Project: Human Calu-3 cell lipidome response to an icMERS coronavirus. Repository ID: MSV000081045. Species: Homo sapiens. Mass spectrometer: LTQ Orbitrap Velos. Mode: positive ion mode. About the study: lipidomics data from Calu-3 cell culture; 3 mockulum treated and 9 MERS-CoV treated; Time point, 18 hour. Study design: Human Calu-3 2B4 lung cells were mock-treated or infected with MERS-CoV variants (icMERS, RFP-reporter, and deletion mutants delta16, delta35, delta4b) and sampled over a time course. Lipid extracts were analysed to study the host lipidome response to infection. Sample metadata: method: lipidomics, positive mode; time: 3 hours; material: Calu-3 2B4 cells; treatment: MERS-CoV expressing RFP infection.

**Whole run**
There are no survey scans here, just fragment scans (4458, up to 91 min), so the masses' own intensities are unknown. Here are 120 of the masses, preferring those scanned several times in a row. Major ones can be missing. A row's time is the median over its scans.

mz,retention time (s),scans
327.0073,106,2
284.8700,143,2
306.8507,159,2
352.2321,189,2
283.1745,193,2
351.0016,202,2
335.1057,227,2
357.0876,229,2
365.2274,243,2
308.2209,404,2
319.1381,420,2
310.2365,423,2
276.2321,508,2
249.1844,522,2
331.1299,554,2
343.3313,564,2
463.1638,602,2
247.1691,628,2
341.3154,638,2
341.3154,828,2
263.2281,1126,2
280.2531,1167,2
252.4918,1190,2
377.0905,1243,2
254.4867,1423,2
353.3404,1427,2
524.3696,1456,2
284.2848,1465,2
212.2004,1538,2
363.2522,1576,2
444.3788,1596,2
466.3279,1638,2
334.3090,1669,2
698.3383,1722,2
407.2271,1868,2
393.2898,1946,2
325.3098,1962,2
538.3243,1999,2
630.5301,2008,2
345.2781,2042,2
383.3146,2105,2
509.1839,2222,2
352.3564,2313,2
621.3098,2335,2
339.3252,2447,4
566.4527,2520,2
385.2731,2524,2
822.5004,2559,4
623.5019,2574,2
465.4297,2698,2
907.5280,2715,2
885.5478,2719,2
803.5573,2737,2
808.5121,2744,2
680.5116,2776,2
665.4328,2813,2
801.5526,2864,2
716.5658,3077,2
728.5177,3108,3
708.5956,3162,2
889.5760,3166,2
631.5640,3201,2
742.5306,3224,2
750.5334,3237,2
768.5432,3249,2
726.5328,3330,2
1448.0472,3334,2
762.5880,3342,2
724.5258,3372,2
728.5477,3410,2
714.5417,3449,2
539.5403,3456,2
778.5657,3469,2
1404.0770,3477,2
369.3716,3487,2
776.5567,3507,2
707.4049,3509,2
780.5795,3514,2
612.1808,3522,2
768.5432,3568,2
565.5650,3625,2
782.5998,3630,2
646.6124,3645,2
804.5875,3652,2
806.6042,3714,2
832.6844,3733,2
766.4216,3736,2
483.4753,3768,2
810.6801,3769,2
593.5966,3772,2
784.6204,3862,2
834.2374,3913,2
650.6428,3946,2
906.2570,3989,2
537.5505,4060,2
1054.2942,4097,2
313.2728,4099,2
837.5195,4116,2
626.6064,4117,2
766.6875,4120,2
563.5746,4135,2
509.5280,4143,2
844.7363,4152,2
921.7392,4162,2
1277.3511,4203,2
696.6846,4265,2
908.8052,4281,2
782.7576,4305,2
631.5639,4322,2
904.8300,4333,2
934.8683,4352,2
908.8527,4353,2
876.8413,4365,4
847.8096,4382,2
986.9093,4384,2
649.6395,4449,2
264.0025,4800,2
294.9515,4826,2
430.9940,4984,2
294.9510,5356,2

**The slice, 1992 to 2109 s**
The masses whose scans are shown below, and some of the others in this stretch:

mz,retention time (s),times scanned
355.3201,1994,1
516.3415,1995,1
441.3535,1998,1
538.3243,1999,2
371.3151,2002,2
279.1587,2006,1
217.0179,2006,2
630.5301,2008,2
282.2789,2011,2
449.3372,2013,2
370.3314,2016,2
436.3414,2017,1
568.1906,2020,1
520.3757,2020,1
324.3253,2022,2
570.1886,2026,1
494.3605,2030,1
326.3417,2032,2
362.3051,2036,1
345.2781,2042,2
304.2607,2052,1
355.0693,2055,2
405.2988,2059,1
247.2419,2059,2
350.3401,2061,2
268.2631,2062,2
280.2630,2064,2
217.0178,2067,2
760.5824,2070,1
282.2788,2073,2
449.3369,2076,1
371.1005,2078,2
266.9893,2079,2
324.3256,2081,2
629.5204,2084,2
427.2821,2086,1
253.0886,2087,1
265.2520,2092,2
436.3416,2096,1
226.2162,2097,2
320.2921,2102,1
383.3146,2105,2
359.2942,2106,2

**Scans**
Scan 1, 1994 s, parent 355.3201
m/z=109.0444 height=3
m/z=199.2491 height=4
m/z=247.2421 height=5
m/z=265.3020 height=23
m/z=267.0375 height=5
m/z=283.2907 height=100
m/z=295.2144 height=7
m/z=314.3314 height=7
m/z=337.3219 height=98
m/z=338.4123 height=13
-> Ion formula C22H43O3+; adduct and structure open. A better scan would help confirm this. Much of the strong signal is not assigned to this ion.

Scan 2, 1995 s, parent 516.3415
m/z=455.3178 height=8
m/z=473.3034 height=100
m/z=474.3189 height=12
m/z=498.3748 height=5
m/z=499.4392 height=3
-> Ion formula C25H52NNaO6P+; adduct and structure open. Another ion of the same compound would help confirm this.

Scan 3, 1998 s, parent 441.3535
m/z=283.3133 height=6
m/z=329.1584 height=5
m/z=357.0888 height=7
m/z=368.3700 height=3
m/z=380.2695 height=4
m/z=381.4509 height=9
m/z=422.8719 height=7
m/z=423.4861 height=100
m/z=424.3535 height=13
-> Tentative composition C24H50NaO5+. Another ion of the same compound would help confirm this.

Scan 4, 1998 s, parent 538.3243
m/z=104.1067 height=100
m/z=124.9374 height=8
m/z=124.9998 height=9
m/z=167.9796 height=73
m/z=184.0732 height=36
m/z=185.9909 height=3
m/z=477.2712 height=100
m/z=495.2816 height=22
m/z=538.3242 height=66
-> Formula candidates: C29H45N3NaO5+, score 0.13. By mass alone: 104.1067 C5H14NO+.

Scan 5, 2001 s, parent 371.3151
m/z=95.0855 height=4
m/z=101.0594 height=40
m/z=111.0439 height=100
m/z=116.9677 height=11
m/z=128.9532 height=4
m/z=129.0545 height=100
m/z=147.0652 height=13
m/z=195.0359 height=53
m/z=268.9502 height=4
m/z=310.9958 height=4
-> Likely Di(2-ethylhexyl) adipate, CCCCC(CC)COC(=O)CCCCC(=O)OCC(CC)CCCC (C22H42O4, [M+H]+). Estimated probability 0.78. Class: Fatty Acyls.
Peaks:
- 147.0652 C6H11O4+
- 129.0545 C6H9O3+
- 111.0439 C6H7O2+
- 101.0594 C5H9O2+
Candidates for C22H42O4 [M+H]+, with the chance of each:
- Di(2-ethylhexyl) adipate, CCCCC(CC)COC(=O)CCCCC(=O)OCC(CC)CCCC: 0.78
- Dioctyl adipate, CCCCCCCCOC(=O)CCCCC(=O)OCCCCCCCC: 0.05
- something else: 0.17

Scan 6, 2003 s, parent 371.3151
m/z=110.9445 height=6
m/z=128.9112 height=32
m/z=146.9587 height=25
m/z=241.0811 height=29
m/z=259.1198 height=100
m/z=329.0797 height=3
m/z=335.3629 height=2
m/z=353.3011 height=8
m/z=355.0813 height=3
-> Ion formula C22H43O4+; adduct and structure open. A better scan would help confirm this. Much of the strong signal is not assigned to this ion.

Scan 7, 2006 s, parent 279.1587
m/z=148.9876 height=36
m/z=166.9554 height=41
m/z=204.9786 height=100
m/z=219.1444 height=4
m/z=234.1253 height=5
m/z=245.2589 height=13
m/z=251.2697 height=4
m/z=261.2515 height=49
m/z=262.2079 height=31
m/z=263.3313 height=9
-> Ion formula C16H23O4+; adduct and structure open. A better scan would help confirm this. Much of the strong signal is not assigned to this ion.

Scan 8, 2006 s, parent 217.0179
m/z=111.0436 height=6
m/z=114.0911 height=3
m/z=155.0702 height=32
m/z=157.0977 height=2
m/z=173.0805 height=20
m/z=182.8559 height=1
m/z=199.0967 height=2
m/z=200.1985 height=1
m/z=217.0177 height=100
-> Not annotated.

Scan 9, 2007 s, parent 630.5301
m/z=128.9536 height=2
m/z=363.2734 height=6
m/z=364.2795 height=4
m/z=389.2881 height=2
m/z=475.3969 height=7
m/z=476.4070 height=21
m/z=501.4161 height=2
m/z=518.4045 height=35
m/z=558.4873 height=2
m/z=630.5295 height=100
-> Formula candidates: C36H72NO7+, score 0.71. Under C36H72NO7+: assigned product ions: 558.4873 C36H64NO3+, 518.4045 C28H56NO7+, 501.4161 C29H57O6+, 475.3969 C27H55O6+, 389.2881 C21H41O6+, 363.2734 C19H39O6+.

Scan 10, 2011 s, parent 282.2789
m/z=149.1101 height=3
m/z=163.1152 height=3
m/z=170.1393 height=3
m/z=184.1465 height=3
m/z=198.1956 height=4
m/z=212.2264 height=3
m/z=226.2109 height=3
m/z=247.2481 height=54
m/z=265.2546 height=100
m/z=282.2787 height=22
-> Tentative composition C18H36NO+.

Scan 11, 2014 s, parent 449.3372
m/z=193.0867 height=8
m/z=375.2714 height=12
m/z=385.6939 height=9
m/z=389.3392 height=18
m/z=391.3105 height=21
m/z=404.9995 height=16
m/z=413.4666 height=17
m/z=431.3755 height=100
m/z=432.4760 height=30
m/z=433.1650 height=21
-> Tentative composition C26H45N2O4+. A better scan would help confirm this.

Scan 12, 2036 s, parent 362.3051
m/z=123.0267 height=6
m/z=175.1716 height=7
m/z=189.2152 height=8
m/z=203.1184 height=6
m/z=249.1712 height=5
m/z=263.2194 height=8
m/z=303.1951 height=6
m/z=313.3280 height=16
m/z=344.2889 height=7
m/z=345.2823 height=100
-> Tentative composition C23H40NO2+.

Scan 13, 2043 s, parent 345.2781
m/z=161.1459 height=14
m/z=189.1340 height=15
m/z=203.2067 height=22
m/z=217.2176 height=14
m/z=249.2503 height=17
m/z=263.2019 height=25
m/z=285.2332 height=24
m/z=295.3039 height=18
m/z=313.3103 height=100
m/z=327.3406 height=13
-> Ion formula C23H37O2+; adduct and structure open. A better scan would help confirm this.

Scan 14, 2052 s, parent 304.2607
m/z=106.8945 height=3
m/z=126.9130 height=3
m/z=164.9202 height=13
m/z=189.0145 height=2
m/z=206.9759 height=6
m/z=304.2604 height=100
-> Ion formula C18H35NNaO+; adduct and structure open. Another ion of the same compound would help confirm this.

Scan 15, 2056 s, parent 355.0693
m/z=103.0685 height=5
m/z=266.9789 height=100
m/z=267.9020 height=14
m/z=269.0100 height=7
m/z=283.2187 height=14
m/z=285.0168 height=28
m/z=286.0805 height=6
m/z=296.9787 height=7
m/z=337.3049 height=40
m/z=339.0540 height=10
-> Reads as siloxane background ion. A better scan would help confirm this. Estimated probability 0.93.

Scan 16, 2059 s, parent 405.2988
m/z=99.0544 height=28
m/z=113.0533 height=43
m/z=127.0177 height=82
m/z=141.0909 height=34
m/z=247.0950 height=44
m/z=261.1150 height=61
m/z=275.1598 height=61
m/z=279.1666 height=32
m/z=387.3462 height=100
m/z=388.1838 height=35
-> Tentative composition C25H41O4+. A better scan would help confirm this. Much of the strong signal is not assigned to this ion.

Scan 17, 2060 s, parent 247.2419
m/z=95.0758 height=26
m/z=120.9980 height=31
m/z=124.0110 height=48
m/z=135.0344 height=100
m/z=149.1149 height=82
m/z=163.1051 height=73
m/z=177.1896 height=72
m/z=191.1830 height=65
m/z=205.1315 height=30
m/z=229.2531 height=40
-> Ion formula C18H31+; adduct and structure open. A better scan would help confirm this. Much of the strong signal is not assigned to this ion.

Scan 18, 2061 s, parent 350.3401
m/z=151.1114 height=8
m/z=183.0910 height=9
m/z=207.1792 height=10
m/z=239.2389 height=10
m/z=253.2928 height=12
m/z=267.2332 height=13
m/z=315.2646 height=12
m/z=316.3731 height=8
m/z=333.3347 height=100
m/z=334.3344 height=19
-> Tentative composition C23H44NO+. A better scan would help confirm this. Much of the strong signal is not assigned to this ion.

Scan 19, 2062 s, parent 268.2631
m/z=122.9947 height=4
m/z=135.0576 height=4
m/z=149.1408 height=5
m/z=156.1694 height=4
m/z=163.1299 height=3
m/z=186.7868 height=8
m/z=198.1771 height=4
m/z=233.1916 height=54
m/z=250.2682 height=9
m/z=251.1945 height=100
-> Ion formula C17H34NO+; adduct and structure open. A better scan would help confirm this. Much of the strong signal is not assigned to this ion.

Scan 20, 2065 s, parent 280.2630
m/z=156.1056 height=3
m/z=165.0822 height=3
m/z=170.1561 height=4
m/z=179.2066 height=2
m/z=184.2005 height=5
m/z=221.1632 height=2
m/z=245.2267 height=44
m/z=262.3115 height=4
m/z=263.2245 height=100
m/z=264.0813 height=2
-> Tentative composition C18H34NO+.

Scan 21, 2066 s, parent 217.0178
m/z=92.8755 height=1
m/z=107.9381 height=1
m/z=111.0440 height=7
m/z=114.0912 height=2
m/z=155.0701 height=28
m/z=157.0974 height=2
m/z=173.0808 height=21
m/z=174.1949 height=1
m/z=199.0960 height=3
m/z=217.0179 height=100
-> By mass alone: 111.0440 C6H7O2+.

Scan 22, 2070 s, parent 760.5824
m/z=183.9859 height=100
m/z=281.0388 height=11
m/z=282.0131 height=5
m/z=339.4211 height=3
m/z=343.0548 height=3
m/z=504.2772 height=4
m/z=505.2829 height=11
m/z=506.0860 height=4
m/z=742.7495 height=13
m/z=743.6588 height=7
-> Tentative composition C42H83NO8P+. A better scan would help confirm this.

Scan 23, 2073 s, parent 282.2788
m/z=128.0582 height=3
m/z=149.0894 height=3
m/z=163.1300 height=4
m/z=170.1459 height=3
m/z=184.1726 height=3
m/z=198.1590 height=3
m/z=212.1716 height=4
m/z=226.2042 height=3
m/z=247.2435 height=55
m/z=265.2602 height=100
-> Tentative composition C18H36NO+. Much of the strong signal is not assigned to this ion.

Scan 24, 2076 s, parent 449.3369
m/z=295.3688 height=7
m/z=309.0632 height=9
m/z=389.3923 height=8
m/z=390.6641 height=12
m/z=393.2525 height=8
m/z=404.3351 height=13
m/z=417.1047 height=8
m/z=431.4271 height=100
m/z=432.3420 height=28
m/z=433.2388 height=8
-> Tentative composition C26H45N2O4+. A better scan would help confirm this. Much of the strong signal is not assigned to this ion.

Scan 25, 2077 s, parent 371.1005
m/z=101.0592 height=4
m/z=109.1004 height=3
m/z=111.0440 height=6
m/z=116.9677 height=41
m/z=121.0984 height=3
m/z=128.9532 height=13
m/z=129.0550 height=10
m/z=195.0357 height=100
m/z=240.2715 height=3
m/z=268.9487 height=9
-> By mass alone: 129.0550 C6H9O3+, 111.0440 C6H7O2+.

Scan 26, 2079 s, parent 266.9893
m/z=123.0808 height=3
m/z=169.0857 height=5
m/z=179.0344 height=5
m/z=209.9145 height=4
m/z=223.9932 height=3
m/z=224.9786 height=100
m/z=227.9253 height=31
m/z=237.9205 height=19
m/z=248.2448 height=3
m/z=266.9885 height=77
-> Reads as inorganic or metal-containing ion. Estimated probability 0.80.

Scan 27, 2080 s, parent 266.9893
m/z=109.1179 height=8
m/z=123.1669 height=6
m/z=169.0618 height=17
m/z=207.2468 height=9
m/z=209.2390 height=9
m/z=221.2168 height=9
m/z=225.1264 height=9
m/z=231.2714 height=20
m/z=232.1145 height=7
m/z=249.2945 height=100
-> Reads as inorganic or metal-containing ion. A better scan would help confirm this. Estimated probability 0.78.

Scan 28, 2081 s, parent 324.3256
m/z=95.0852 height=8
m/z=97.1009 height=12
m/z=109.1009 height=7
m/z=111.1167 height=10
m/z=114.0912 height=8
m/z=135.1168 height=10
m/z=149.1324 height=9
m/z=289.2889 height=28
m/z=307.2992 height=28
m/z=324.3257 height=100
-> Likely formula C21H41NO ([M+H]+, ion C21H42NO+). Estimated probability 0.94. Class: Fatty Acyls.
Peaks:
- 324.3257 C21H42NO+ precursor
- 307.2992 C21H39O+ (NH3 lost)
- 289.2889 C21H37+ (H2O + NH3 lost)
- 149.1324 C11H17+
- 135.1168 C10H15+
- 114.0912 C6H12NO+
- 111.1167 C8H15+
- 109.1009 C8H13+
- 97.1009 C7H13+
- 95.0852 C7H11+

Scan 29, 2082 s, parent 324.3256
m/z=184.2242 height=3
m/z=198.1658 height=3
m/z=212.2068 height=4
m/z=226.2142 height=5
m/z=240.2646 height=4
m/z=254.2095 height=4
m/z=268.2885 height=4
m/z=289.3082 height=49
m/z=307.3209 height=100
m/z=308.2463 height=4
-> Ion formula C21H42NO+; adduct and structure open. A better scan would help confirm this.

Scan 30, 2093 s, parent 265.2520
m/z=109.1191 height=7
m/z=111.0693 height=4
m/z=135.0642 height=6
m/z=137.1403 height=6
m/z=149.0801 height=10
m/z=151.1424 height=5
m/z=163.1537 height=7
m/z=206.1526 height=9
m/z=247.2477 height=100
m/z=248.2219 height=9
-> Tentative composition C18H33O+. Another ion of the same compound would help confirm this. Much of the strong signal is not assigned to this ion.

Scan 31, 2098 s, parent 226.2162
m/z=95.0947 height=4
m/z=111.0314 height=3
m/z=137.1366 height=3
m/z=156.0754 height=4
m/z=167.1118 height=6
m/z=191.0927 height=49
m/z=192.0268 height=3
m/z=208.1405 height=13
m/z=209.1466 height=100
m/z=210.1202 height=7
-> Ion formula C14H28NO+; adduct and structure open. A better scan would help confirm this. Much of the strong signal is not assigned to this ion.

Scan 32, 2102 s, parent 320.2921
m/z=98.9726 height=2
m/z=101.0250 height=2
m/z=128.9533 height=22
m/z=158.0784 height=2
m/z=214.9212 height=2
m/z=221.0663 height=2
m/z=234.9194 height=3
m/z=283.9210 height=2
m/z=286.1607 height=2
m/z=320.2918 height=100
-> Tentative composition C19H39NNaO+. Another ion of the same compound would help confirm this.

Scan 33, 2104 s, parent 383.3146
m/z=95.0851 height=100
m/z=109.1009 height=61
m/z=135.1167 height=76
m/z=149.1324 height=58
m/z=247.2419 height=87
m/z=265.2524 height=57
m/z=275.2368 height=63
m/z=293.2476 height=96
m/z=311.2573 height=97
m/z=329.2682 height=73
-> Ion formula C23H43O4+; adduct and structure open. Estimated probability 0.98.
Peaks:
- 329.2682 C19H37O4+ (C4H6 lost)
- 311.2573 C19H35O3+ (C4H8O lost)
- 293.2476 C19H33O2+ (C4H10O2 lost)
- 265.2524 C18H33O+ (C5H10O3 lost)
- 247.2419 C18H31+ (C5H12O4 lost)
- 149.1324 C11H17+
- 135.1167 C10H15+
- 109.1009 C8H13+
- 95.0851 C7H11+

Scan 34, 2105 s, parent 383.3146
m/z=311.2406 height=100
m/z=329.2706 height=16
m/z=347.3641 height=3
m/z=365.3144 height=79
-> Ion formula C23H43O4+; adduct and structure open. A better scan would help confirm this. Much of the strong signal is not assigned to this ion.

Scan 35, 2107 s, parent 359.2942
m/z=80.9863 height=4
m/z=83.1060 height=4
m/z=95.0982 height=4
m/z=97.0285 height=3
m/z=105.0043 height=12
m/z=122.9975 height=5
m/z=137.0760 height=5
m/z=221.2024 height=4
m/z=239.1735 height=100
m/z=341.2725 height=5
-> Ion formula C24H39O2+; adduct and structure open. A better scan would help confirm this. Much of the strong signal is not assigned to this ion.

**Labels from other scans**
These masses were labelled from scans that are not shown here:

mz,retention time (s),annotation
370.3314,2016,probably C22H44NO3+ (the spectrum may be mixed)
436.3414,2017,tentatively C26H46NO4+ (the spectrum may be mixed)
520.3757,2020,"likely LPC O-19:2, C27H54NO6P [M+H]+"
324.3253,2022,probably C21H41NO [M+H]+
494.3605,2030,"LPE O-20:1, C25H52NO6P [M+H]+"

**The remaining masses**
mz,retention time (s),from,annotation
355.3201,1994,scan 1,probably C22H43O3+ (the spectrum may be mixed)
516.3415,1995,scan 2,probably C25H52NNaO6P+
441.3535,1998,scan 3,tentatively C24H50NaO5+
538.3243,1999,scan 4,unknown
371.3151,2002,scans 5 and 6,"likely Di(2-ethylhexyl) adipate, C22H42O4 [M+H]+, usually a lab contaminant"
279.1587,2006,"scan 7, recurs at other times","probably C16H23O4+ (the spectrum may be mixed) (perhaps background, or a peak's tail)"
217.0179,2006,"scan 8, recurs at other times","unknown (perhaps background, or a peak's tail)"
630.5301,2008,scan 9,unknown
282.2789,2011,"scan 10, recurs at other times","tentatively C18H36NO+ (perhaps background, or a peak's tail)"
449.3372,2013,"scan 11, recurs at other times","tentatively C26H45N2O4+ (perhaps background, or a peak's tail)"
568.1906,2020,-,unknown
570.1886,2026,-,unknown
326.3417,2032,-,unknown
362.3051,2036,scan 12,tentatively C23H40NO2+
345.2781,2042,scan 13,probably C23H37O2+
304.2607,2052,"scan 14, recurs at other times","probably C18H35NNaO+ (perhaps background, or a peak's tail)"
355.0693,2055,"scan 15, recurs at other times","probably a siloxane background ion (perhaps background, or a peak's tail)"
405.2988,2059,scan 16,tentatively C25H41O4+ (the spectrum may be mixed)
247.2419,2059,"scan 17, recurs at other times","probably C18H31+ (the spectrum may be mixed) (perhaps background, or a peak's tail)"
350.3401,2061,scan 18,tentatively C23H44NO+ (the spectrum may be mixed)
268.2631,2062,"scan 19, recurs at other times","probably C17H34NO+ (the spectrum may be mixed) (perhaps background, or a peak's tail)"
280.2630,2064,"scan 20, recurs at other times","tentatively C18H34NO+ (perhaps background, or a peak's tail)"
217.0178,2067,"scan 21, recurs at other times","unknown (perhaps background, or a peak's tail)"
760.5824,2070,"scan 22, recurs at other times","tentatively C42H83NO8P+ (perhaps background, or a peak's tail)"
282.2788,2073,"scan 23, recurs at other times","tentatively C18H36NO+ (the spectrum may be mixed) (perhaps background, or a peak's tail)"
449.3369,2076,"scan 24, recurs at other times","tentatively C26H45N2O4+ (the spectrum may be mixed) (perhaps background, or a peak's tail)"
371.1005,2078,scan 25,unknown
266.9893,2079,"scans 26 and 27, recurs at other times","probably an inorganic or metal-containing ion (perhaps background, or a peak's tail)"
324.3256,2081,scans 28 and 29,probably C21H41NO [M+H]+
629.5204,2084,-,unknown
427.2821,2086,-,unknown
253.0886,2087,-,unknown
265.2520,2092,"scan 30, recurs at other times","tentatively C18H33O+ (the spectrum may be mixed) (perhaps background, or a peak's tail)"
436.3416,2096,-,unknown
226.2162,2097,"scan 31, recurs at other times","probably C14H28NO+ (the spectrum may be mixed) (perhaps background, or a peak's tail)"
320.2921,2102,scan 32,tentatively C19H39NNaO+
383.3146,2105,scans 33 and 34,C23H43O4+
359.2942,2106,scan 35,probably C24H39O2+ (the spectrum may be mixed)